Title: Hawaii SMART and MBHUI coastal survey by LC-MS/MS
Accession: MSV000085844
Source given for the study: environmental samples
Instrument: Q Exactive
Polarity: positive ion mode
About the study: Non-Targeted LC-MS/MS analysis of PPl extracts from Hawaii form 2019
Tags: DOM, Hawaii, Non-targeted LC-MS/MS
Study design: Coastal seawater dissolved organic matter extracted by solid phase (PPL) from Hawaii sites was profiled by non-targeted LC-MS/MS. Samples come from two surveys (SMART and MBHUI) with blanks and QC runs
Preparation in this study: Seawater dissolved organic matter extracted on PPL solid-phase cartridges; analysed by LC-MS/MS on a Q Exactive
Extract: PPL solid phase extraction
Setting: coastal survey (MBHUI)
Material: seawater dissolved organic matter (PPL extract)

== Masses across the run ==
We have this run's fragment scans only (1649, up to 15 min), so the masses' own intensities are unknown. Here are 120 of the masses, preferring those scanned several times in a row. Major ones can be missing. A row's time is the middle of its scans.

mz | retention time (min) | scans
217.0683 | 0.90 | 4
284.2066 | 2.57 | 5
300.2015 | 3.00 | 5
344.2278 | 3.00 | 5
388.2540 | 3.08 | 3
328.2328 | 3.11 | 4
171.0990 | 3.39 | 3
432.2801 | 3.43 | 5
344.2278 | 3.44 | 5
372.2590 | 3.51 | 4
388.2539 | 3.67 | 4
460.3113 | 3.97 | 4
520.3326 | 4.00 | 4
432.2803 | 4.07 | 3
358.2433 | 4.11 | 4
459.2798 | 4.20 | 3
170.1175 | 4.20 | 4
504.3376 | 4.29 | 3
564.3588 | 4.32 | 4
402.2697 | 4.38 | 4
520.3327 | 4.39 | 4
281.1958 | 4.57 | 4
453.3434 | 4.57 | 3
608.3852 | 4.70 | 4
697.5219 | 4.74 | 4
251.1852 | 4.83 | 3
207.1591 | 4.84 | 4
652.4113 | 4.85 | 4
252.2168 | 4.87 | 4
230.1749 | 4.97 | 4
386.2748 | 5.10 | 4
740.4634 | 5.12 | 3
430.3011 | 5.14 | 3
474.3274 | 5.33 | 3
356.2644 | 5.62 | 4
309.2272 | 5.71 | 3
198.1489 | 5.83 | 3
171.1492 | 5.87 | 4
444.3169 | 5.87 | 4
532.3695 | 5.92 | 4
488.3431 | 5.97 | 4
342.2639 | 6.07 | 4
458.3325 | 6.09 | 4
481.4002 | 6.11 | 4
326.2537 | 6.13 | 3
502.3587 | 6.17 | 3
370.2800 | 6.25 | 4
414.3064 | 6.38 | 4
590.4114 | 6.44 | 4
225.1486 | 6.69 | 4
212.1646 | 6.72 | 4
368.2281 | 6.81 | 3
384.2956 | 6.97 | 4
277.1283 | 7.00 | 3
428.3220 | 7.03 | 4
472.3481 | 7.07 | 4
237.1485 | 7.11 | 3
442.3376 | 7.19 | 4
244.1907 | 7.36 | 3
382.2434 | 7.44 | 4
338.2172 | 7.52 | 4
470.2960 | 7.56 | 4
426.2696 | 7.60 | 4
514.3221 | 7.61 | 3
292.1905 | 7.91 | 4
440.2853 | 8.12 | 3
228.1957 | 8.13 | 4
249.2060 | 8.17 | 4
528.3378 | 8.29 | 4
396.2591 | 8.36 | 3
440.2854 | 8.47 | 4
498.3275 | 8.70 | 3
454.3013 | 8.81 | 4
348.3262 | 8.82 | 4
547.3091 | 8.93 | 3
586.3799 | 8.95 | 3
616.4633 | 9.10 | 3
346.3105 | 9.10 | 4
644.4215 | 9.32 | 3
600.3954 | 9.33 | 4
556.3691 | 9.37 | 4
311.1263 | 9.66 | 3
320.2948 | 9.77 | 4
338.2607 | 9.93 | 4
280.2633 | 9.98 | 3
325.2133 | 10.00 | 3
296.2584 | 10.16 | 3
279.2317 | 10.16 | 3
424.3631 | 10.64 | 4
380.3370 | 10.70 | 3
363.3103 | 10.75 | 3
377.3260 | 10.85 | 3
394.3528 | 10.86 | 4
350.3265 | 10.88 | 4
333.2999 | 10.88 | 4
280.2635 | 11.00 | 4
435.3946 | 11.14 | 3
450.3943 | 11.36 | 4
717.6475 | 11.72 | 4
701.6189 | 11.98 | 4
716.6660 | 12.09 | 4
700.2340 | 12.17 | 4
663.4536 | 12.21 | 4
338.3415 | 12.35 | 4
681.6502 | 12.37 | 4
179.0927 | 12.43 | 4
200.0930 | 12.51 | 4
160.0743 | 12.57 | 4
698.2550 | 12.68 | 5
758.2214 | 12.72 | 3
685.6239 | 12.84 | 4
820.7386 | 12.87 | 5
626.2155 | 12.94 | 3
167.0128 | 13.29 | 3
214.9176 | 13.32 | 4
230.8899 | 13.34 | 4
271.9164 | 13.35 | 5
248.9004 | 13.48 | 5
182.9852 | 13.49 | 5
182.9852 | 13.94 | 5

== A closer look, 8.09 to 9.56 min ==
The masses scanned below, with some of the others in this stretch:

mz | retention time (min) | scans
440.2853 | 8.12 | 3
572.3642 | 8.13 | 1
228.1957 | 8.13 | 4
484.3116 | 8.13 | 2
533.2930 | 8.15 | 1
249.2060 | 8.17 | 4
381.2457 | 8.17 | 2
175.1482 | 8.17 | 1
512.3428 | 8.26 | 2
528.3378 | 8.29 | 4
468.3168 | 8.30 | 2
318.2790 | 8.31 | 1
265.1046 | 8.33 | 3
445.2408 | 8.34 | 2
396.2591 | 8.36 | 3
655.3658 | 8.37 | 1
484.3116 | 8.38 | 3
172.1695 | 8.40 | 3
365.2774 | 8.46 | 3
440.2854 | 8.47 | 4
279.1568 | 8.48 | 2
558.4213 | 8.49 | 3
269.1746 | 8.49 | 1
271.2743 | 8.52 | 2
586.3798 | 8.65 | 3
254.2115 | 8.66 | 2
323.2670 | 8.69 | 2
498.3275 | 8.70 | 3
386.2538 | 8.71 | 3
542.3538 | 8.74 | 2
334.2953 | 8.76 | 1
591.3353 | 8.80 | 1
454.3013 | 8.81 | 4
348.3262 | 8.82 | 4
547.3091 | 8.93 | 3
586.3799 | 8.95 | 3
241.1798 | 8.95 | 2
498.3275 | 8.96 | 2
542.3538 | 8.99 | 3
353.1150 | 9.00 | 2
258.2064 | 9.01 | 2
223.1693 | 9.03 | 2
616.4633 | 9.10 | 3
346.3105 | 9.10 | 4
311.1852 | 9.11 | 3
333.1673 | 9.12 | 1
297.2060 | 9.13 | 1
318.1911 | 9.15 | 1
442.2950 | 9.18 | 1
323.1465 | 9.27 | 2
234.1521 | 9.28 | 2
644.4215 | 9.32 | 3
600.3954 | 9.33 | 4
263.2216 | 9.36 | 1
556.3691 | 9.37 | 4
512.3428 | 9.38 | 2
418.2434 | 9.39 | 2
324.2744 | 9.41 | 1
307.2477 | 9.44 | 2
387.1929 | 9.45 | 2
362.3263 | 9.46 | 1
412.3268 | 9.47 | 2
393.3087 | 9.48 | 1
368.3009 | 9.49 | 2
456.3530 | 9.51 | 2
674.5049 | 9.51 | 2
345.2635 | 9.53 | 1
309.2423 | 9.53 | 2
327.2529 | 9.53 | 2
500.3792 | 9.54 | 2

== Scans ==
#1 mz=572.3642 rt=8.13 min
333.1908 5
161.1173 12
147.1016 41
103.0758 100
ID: Ion C26H54NO12+, likely [M+NH4]+ of C26H50O12; structure open.
Peak formulas, by exact mass:
103.0758 C5H11O2+
147.1016 C7H15O3+
161.1173 C8H17O3+
Structure candidates for C26H50O12 [M+NH4]+, most likely first:
C#CCOCCOCCOCCOCCOCCOCCOCCOCCOCCOCCOCCOC: 0.12
none of these: 0.88

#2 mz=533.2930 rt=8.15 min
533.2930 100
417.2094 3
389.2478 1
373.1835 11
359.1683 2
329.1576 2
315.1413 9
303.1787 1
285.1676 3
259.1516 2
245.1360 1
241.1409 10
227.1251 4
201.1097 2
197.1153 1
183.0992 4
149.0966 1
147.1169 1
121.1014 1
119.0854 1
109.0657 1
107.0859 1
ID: Ion C24H46NaO11+, likely [M+Na]+ of C24H46O11; structure open.
Peak formulas, by exact mass:
107.0859 C8H11+
109.0657 C7H9O+
119.0854 C9H11+
121.1014 C9H13+
147.1169 C11H15+
149.0966 C10H13O+
183.0992 C8H16NaO3+
197.1153 C9H18NaO3+
201.1097 C8H18NaO4+
241.1409 C11H22NaO4+
245.1360 C10H22NaO5+
259.1516 C11H24NaO5+
285.1676 C13H26NaO5+
303.1787 C13H28NaO6+
315.1413 C13H24NaO7+
329.1576 C14H26NaO7+
359.1683 C15H28NaO8+
373.1835 C16H30NaO8+
417.2094 C18H34NaO9+
533.2930 C24H46NaO11+ precursor

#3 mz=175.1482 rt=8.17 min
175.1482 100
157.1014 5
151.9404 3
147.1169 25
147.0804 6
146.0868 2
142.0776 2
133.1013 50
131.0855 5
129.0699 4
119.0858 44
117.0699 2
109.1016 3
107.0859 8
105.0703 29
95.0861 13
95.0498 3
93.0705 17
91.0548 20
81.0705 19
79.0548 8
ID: Composition C13H19+; not identified further. Possibly formed in the source.
Peak formulas, by exact mass:
79.0548 C6H7+ loss of C7H12
81.0705 C6H9+ loss of C7H10
91.0548 C7H7+ loss of C6H12
93.0705 C7H9+ loss of C6H10
95.0861 C7H11+ loss of C6H8
105.0703 C8H9+ loss of C5H10
107.0859 C8H11+ loss of C5H8
109.1016 C8H13+ loss of C5H6
117.0699 C9H9+ loss of C4H10
119.0858 C9H11+ loss of C4H8
131.0855 C10H11+ loss of C3H8
133.1013 C10H13+ loss of C3H6
147.1169 C11H15+ loss of C2H4
175.1482 C13H19+ precursor

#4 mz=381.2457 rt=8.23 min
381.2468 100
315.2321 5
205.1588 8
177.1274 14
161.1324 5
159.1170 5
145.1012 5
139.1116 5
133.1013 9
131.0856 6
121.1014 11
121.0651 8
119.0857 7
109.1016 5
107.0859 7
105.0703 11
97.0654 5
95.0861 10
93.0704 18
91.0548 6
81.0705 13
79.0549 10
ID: Formula only (level 4): ion C22H37O3S+; adduct uncertain.
Peak formulas, by exact mass:
79.0549 C6H7+
81.0705 C6H9+
91.0548 C7H7+
93.0704 C7H9+
95.0861 C7H11+
97.0654 C6H9O+
105.0703 C8H9+
107.0859 C8H11+
109.1016 C8H13+
119.0857 C9H11+
121.0651 C8H9O+
121.1014 C9H13+
131.0856 C10H11+
133.1013 C10H13+
139.1116 C9H15O+
145.1012 C11H13+
159.1170 C12H15+
161.1324 C12H17+
177.1274 C12H17O+
205.1588 C14H21O+
315.2321 C21H31O2+
381.2468 C22H37O3S+ precursor

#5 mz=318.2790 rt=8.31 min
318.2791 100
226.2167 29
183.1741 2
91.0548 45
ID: Composition C21H36NO+; not identified further.
Peak formulas, by exact mass:
91.0548 C7H7+
183.1741 C12H23O+
226.2167 C14H28NO+ loss of C7H8
318.2791 C21H36NO+ precursor

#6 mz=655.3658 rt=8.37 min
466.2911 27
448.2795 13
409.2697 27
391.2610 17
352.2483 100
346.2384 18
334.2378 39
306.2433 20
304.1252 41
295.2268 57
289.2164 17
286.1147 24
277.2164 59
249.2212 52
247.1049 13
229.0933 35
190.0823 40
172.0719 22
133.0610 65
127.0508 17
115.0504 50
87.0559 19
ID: Small ions: 172.0719 C6H10N3O3+, 127.0508 C5H7N2O2+, 115.0504 C4H7N2O2+, 87.0559 C3H7N2O+.

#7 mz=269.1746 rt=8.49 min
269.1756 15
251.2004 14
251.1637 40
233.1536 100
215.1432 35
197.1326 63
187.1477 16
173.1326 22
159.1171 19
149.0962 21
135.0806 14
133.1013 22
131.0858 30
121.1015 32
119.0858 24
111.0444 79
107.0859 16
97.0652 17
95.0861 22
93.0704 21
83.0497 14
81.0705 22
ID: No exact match. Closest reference: FA 18:2;O3 ([M+H-H2O]+ 311.2217), shifted by -42.0470 (-C3H6). Ion formula C15H25O4+. The scaffold is a hypothesis.
Peak formulas, by exact mass:
81.0705 C6H9+
83.0497 C5H7O+
93.0704 C7H9+
95.0861 C7H11+
97.0652 C6H9O+
107.0859 C8H11+
119.0858 C9H11+
121.1015 C9H13+
131.0858 C10H11+
133.1013 C10H13+
135.0806 C9H11O+
149.0962 C10H13O+
159.1171 C12H15+
173.1326 C13H17+
197.1326 C15H17+
215.1432 C15H19O+ loss of 3 H2O
233.1536 C15H21O2+ loss of 2 H2O
269.1756 C15H25O4+ precursor

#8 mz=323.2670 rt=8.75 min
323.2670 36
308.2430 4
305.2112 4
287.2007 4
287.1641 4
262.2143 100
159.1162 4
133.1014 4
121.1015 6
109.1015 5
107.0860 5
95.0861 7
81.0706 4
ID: Small ions: 121.1015 C9H13+, 107.0860 C8H11+, 95.0861 C7H11+.

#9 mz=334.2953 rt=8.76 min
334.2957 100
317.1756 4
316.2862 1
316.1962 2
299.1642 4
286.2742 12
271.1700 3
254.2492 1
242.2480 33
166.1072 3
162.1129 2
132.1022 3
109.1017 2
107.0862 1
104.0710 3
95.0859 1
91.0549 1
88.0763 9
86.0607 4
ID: Composition C18H40NO4+; not identified further.
Peak formulas, by exact mass:
86.0607 C4H8NO+
88.0763 C4H10NO+
91.0549 C7H7+
95.0859 C7H11+
104.0710 C4H10NO2+
107.0862 C8H11+
109.1017 C8H13+
132.1022 C6H14NO2+
162.1129 C7H16NO3+
166.1072 C6H16NO4+
242.2480 C15H32NO+ loss of C3H8O3
254.2492 C16H32NO+
286.2742 C17H36NO2+ loss of CH4O2
316.2862 C18H38NO3+ loss of H2O
334.2957 C18H40NO4+ precursor

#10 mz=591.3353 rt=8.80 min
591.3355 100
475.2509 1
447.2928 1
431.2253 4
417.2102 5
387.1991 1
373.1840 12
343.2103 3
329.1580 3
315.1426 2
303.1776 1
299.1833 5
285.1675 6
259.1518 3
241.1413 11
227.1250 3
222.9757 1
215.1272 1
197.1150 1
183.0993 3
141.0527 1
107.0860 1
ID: Ion C27H52NaO12+, likely [M+Na]+ of C27H52O12; structure open. Another ion of the same compound would help confirm this.
Peak formulas, by exact mass:
107.0860 C8H11+
141.0527 C5H10NaO3+
183.0993 C8H16NaO3+
197.1150 C9H18NaO3+
241.1413 C11H22NaO4+
259.1518 C11H24NaO5+
285.1675 C13H26NaO5+
299.1833 C14H28NaO5+
315.1426 C13H24NaO7+
329.1580 C14H26NaO7+
343.2103 C16H32NaO6+
373.1840 C16H30NaO8+
387.1991 C17H32NaO8+
417.2102 C18H34NaO9+
431.2253 C19H36NaO9+
447.2928 C21H44NaO8+
591.3355 C27H52NaO12+ precursor

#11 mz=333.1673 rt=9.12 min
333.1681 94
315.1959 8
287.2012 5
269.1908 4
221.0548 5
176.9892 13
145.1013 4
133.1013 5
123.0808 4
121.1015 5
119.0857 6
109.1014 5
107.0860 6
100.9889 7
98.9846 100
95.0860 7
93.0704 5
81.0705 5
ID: Ion C17H26NaO5+, likely [M+Na]+ of C17H26O5; structure open. Another ion of the same compound would help confirm this.
Peak formulas, by exact mass:
81.0705 C6H9+
93.0704 C7H9+
95.0860 C7H11+
107.0860 C8H11+
109.1014 C8H13+
119.0857 C9H11+
121.1015 C9H13+
123.0808 C8H11O+
133.1013 C10H13+
145.1013 C11H13+
333.1681 C17H26NaO5+ precursor

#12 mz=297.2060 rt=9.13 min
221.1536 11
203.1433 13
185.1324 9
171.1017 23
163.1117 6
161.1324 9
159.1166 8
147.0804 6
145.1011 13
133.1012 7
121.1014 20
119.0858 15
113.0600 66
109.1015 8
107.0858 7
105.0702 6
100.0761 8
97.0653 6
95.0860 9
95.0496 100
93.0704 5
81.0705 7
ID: Composition C17H29O4+; not identified further.
Peak formulas, by exact mass:
81.0705 C6H9+
93.0704 C7H9+
95.0496 C6H7O+
95.0860 C7H11+
97.0653 C6H9O+
105.0702 C8H9+
107.0858 C8H11+
109.1015 C8H13+
113.0600 C6H9O2+
119.0858 C9H11+
121.1014 C9H13+
133.1012 C10H13+
145.1011 C11H13+
147.0804 C10H11O+
159.1166 C12H15+
161.1324 C12H17+
163.1117 C11H15O+
171.1017 C9H15O3+
185.1324 C14H17+
203.1433 C14H19O+
221.1536 C14H21O2+ loss of C3H8O2

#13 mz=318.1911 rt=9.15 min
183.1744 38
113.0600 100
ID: Ion C15H28NO6+, likely [M+NH4]+ of C15H24O6; structure open.
Peak formulas, by exact mass:
113.0600 C6H9O2+
183.1744 C12H23O+

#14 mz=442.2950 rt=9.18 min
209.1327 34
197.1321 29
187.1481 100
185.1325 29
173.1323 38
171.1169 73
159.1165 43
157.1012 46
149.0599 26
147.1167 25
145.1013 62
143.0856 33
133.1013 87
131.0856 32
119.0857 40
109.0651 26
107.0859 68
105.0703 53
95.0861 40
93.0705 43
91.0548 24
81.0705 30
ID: Composition C27H40NO4+; not identified further.
Peak formulas, by exact mass:
81.0705 C6H9+
91.0548 C7H7+
93.0705 C7H9+
95.0861 C7H11+
105.0703 C8H9+
107.0859 C8H11+
109.0651 C7H9O+
119.0857 C9H11+
131.0856 C10H11+
133.1013 C10H13+
143.0856 C11H11+
145.1013 C11H13+
147.1167 C11H15+
149.0599 C9H9O2+
157.1012 C12H13+
159.1165 C12H15+
171.1169 C13H15+
173.1323 C13H17+
185.1325 C14H17+
187.1481 C14H19+
209.1327 C16H17+

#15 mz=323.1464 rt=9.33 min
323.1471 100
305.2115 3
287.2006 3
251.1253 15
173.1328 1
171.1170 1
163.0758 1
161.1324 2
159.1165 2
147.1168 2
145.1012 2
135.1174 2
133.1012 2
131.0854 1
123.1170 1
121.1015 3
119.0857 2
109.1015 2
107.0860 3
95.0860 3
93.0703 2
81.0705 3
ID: Ion C15H24NaO6+, likely [M+Na]+ of C15H24O6; structure open.
Peak formulas, by exact mass:
81.0705 C6H9+
93.0703 C7H9+
95.0860 C7H11+
107.0860 C8H11+
109.1015 C8H13+
119.0857 C9H11+
121.1015 C9H13+
123.1170 C9H15+
131.0854 C10H11+
133.1012 C10H13+
135.1174 C10H15+
145.1012 C11H13+
147.1168 C11H15+
159.1165 C12H15+
161.1324 C12H17+
163.0758 C10H11O2+
171.1170 C13H15+
173.1328 C13H17+
251.1253 C12H20NaO4+ loss of C3H4O2
323.1471 C15H24NaO6+ precursor

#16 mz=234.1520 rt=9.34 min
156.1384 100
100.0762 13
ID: Ion formula probably C11H24NO2S+.
Peak formulas, by exact mass:
100.0762 C5H10NO+
156.1384 C9H18NO+ loss of C2H6OS

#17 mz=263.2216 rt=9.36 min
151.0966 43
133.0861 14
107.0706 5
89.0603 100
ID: [M+H]+ of C14H30O4; a weak lead is 2-[2-(2-octoxyethoxy)ethoxy]ethanol, CCCCCCCCOCCOCCOCCO or something close to it. Likely class: Organooxygen compounds.
Peak formulas, by exact mass:
107.0706 C4H11O3+
151.0966 C6H15O4+
Structure candidates for C14H30O4 [M+H]+, most likely first:
2-[2-(2-octoxyethoxy)ethoxy]ethanol, CCCCCCCCOCCOCCOCCO: 0.14
none of these: 0.86

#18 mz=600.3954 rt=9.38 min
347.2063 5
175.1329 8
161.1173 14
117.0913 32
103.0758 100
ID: Ion C28H58NO12+, likely [M+NH4]+ of C28H54O12; structure open.
Peak formulas, by exact mass:
103.0758 C5H11O2+
117.0913 C6H13O2+
161.1173 C8H17O3+
175.1329 C9H19O3+

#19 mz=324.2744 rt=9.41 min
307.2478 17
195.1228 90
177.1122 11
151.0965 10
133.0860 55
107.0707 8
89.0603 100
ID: [M+NH4]+ of C16H34O5, probably CCCCCCCCOCCOCCOCCOCCO. Likely class: Organooxygen compounds.
Peak formulas, by exact mass:
89.0603 C4H9O2+ (*CCOCCO)
107.0707 C4H11O3+ (*OCCOCCO)
133.0860 C6H13O3+ (*CCOCCOCCO)
151.0965 C6H15O4+ (*OCCOCCOCCO)
177.1122 C8H17O4+ (*CCOCCOCCOCCO)
195.1228 C8H19O5+ (*OCCOCCOCCOCCO)
307.2478 C16H35O5+ loss of NH3
Structure candidates for C16H34O5 [M+NH4]+, most likely first:
CCCCCCCCOCCOCCOCCOCCO: 0.72
none of these: 0.28

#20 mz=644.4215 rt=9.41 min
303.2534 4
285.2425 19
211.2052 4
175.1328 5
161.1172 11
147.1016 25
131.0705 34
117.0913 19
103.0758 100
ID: Ion C30H62NO13+, likely [M+NH4]+ of C30H58O13; structure open.
Peak formulas, by exact mass:
103.0758 C5H11O2+
117.0913 C6H13O2+
131.0705 C6H11O3+
147.1016 C7H15O3+
161.1172 C8H17O3+
175.1328 C9H19O3+
285.2425 C17H33O3+
303.2534 C17H35O4+

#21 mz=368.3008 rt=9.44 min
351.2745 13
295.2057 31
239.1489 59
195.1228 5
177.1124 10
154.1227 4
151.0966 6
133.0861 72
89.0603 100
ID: [M+NH4]+ of C18H38O6, probably 3,6,9,12,15-Pentaoxatricosan-1-ol, CCCCCCCCOCCOCCOCCOCCOCCO.
Peak formulas, by exact mass:
89.0603 C4H9O2+ (*CCOCCO)
133.0861 C6H13O3+ (*CCOCCOCCO)
151.0966 C6H15O4+ (*OCCOCCOCCO)
154.1227 C9H16NO+
177.1124 C8H17O4+ (*CCOCCOCCOCCO)
195.1228 C8H19O5+ (*OCCOCCOCCOCCO)
239.1489 C10H23O6+ (*OCCOCCOCCOCCOCCO)
351.2745 C18H39O6+ loss of NH3
Structure candidates for C18H38O6 [M+NH4]+, most likely first:
3,6,9,12,15-Pentaoxatricosan-1-ol, CCCCCCCCOCCOCCOCCOCCOCCO: 0.70
none of these: 0.30

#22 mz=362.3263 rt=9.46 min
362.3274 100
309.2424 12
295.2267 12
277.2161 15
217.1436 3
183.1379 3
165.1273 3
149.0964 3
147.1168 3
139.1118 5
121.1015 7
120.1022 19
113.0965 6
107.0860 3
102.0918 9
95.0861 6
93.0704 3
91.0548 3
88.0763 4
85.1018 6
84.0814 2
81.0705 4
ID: Ion C20H44NO4+, likely [M]+ of C20H44NO4; structure open.
Peak formulas, by exact mass:
81.0705 C6H9+
84.0814 C5H10N+
85.1018 C6H13+
88.0763 C4H10NO+
91.0548 C7H7+
93.0704 C7H9+
95.0861 C7H11+
102.0918 C5H12NO+
107.0860 C8H11+
113.0965 C7H13O+
120.1022 C5H14NO2+
121.1015 C9H13+
139.1118 C9H15O+
147.1168 C11H15+
149.0964 C10H13O+
165.1273 C11H17O+
183.1379 C11H19O2+
362.3274 C20H44NO4+ precursor

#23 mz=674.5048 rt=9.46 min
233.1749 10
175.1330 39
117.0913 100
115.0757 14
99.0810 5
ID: [M+NH4]+ of C33H68O12, probably PPG (11), CC(O)COC(C)COC(C)COC(C)COC(C)COC(C)COC(C)COC(C)COC(C)COC(C)COC(C)CO.
Peak formulas, by exact mass:
99.0810 C6H11O+
115.0757 C6H11O2+
117.0913 C6H13O2+
175.1330 C9H19O3+
233.1749 C12H25O4+
Structure candidates for C33H68O12 [M+NH4]+, most likely first:
PPG (11), CC(O)COC(C)COC(C)COC(C)COC(C)COC(C)COC(C)COC(C)COC(C)COC(C)COC(C)CO: 0.71
none of these: 0.29

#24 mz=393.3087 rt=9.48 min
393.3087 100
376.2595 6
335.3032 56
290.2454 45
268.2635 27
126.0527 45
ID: [M+Na]+ of C21H42N2O3; probably Myristamidopropyl betaine, CCCCCCCCCCCCCC(=O)NCCC[N+](C)(C)CC(=O)[O-] or a near isomer. Likely class: Carboxylic acids and derivatives.
Peak formulas, by exact mass:
126.0527 C4H9NNaO2+
268.2635 C17H34NO+
290.2454 C17H33NNaO+
335.3032 C19H40N2NaO+ loss of C2H2O2
393.3087 C21H42N2NaO3+ precursor

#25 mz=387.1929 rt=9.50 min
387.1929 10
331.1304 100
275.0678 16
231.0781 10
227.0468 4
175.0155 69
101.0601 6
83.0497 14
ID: Ion formula probably C21H27N2O5+.
Peak formulas, by exact mass:
83.0497 C5H7O+
101.0601 C5H9O2+
227.0468 C12H7N2O3+
231.0781 C12H11N2O3+
275.0678 C13H11N2O5+
331.1304 C17H19N2O5+ loss of C4H8
387.1929 C21H27N2O5+ precursor

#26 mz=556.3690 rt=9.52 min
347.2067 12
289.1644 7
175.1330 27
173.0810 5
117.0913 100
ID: Ion C26H54NO11+, likely [M+NH4]+ of C26H50O11; structure open.
Peak formulas, by exact mass:
117.0913 C6H13O2+
173.0810 C8H13O4+
175.1330 C9H19O3+

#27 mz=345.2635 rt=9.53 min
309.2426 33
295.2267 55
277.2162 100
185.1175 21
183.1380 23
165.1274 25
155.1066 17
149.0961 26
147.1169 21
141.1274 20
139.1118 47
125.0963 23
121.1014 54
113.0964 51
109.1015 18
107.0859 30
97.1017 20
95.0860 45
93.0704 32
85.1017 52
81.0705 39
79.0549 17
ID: Tentatively the lipid FA 18:1;O3 methyl ester (C19H36O5, [M+H]+).
Peak formulas, by exact mass:
79.0549 C6H7+
81.0705 C6H9+
85.1017 C6H13+
93.0704 C7H9+
95.0860 C7H11+
97.1017 C7H13+
107.0859 C8H11+
109.1015 C8H13+
113.0964 C7H13O+
121.1014 C9H13+
125.0963 C8H13O+
139.1118 C9H15O+
141.1274 C9H17O+
147.1169 C11H15+
149.0961 C10H13O+
155.1066 C9H15O2+
165.1274 C11H17O+
183.1380 C11H19O2+
185.1175 C10H17O3+
277.2162 C18H29O2+
295.2267 C18H31O3+
309.2426 C19H33O3+ loss of 2 H2O

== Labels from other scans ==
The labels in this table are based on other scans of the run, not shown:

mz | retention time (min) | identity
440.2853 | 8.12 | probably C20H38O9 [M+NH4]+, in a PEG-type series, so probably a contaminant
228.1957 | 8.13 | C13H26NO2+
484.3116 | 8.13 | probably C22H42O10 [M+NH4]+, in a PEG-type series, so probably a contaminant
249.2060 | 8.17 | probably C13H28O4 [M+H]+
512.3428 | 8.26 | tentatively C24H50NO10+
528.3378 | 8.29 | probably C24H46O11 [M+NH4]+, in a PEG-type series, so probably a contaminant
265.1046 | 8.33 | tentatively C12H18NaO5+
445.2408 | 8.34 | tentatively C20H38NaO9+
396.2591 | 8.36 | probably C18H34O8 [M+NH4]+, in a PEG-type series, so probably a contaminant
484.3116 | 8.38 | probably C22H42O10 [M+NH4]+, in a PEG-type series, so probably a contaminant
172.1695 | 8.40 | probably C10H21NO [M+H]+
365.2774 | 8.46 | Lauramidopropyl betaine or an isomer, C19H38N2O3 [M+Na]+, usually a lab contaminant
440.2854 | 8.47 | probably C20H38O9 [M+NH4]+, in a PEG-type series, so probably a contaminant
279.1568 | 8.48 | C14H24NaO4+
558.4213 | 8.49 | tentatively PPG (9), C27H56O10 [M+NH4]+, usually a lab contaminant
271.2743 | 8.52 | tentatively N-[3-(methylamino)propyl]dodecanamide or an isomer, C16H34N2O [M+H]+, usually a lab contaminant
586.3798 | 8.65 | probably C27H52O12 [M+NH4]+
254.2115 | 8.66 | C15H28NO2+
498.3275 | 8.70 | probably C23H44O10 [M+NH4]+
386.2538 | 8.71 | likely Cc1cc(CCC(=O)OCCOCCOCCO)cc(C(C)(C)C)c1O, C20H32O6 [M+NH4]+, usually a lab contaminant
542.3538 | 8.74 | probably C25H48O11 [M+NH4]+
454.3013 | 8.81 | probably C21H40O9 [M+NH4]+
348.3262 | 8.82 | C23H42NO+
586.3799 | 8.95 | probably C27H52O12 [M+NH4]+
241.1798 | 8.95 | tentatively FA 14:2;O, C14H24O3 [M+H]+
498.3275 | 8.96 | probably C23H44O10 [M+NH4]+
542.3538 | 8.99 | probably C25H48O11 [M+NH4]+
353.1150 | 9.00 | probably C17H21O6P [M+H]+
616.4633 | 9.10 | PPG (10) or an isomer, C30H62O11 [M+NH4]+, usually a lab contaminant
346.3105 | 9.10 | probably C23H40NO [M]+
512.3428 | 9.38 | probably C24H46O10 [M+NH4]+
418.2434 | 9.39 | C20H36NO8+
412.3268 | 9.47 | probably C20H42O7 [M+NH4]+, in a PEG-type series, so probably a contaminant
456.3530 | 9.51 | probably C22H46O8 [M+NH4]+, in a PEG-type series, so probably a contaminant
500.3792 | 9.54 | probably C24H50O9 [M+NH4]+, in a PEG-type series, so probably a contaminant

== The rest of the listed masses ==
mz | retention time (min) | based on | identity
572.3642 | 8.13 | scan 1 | probably C26H50O12 [M+NH4]+, in a PEG-type series, so probably a contaminant
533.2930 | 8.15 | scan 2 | probably C24H46O11 [M+Na]+
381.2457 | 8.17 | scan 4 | C22H37O3S+
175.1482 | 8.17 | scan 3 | C13H19+
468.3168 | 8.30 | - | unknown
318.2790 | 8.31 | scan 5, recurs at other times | C21H36NO+ (perhaps background, or a peak's tail)
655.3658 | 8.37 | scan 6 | unknown
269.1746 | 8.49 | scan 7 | C15H25O4+
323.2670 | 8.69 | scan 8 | unknown
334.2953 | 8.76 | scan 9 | C18H40NO4+
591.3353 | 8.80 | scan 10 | probably C27H52O12 [M+Na]+
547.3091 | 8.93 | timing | probably [M+Na]+ of the molecule that gives 542.3538 (C25H48O11)
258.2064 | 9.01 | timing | probably [M+NH4]+ of the molecule that gives 241.1798 (tentatively FA 14:2;O)
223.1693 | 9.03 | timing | probably [M+H-H2O]+ of the molecule that gives 241.1798 (tentatively FA 14:2;O)
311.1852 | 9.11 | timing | probably [M+H]+ of the molecule that gives 333.1673 (C17H26O5)
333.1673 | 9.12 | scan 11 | probably C17H26O5 [M+Na]+
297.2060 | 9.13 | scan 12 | C17H29O4+
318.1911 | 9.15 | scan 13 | probably C15H24O6 [M+NH4]+
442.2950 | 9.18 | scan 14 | C27H40NO4+
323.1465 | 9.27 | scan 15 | probably C15H24O6 [M+Na]+
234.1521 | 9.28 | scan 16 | tentatively C11H24NO2S+
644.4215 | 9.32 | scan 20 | probably C30H58O13 [M+NH4]+
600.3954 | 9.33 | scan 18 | probably C28H54O12 [M+NH4]+
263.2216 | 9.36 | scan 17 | tentatively 2-[2-(2-octoxyethoxy)ethoxy]ethanol or an isomer, C14H30O4 [M+H]+, usually a lab contaminant
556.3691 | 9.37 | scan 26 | probably C26H50O11 [M+NH4]+
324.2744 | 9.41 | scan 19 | likely CCCCCCCCOCCOCCOCCOCCO, C16H34O5 [M+NH4]+, usually a lab contaminant
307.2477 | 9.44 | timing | probably [M+H]+ of the molecule that gives 324.2744 (likely CCCCCCCCOCCOCCOCCOCCO), usually a lab contaminant
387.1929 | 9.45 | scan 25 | tentatively C21H27N2O5+
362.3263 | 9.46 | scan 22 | probably C20H44NO4 [M]+
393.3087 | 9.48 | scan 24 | likely Myristamidopropyl betaine or an isomer, C21H42N2O3 [M+Na]+, usually a lab contaminant
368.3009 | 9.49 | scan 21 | likely 3,6,9,12,15-Pentaoxatricosan-1-ol, C18H38O6 [M+NH4]+, usually a lab contaminant
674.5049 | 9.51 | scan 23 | likely PPG (11), C33H68O12 [M+NH4]+, usually a lab contaminant
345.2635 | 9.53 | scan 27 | tentatively FA 18:1;O3 methyl ester, C19H36O5 [M+H]+
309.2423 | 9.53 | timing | probably [M+H-2H2O]+ of the molecule that gives 345.2635 (tentatively FA 18:1;O3 methyl ester)
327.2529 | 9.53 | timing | probably [M+H-H2O]+ of the molecule that gives 345.2635 (tentatively FA 18:1;O3 methyl ester)

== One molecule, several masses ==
- At 8.95 min, 3 masses probably come from one molecule, tentatively FA 14:2;O (C14H24O3): 241.1798 [M+H]+, 258.2064 [M+NH4]+ and 223.1693 [M+H-H2O]+.
- At 8.99 min, 2 masses probably come from one molecule, C25H48O11: 542.3538 [M+NH4]+ and 547.3091 [M+Na]+.
- At 9.12 min, 2 masses probably come from one molecule, C17H26O5: 333.1673 [M+Na]+ and 311.1852 [M+H]+.
- At 9.41 min, 2 masses probably come from one molecule, likely CCCCCCCCOCCOCCOCCOCCO (C16H34O5), usually a lab contaminant: 324.2744 [M+NH4]+ and 307.2477 [M+H]+.
- At 9.53 min, 3 masses probably come from one molecule, tentatively FA 18:1;O3 methyl ester (C19H36O5): 345.2635 [M+H]+, 327.2529 [M+H-H2O]+ and 309.2423 [M+H-2H2O]+.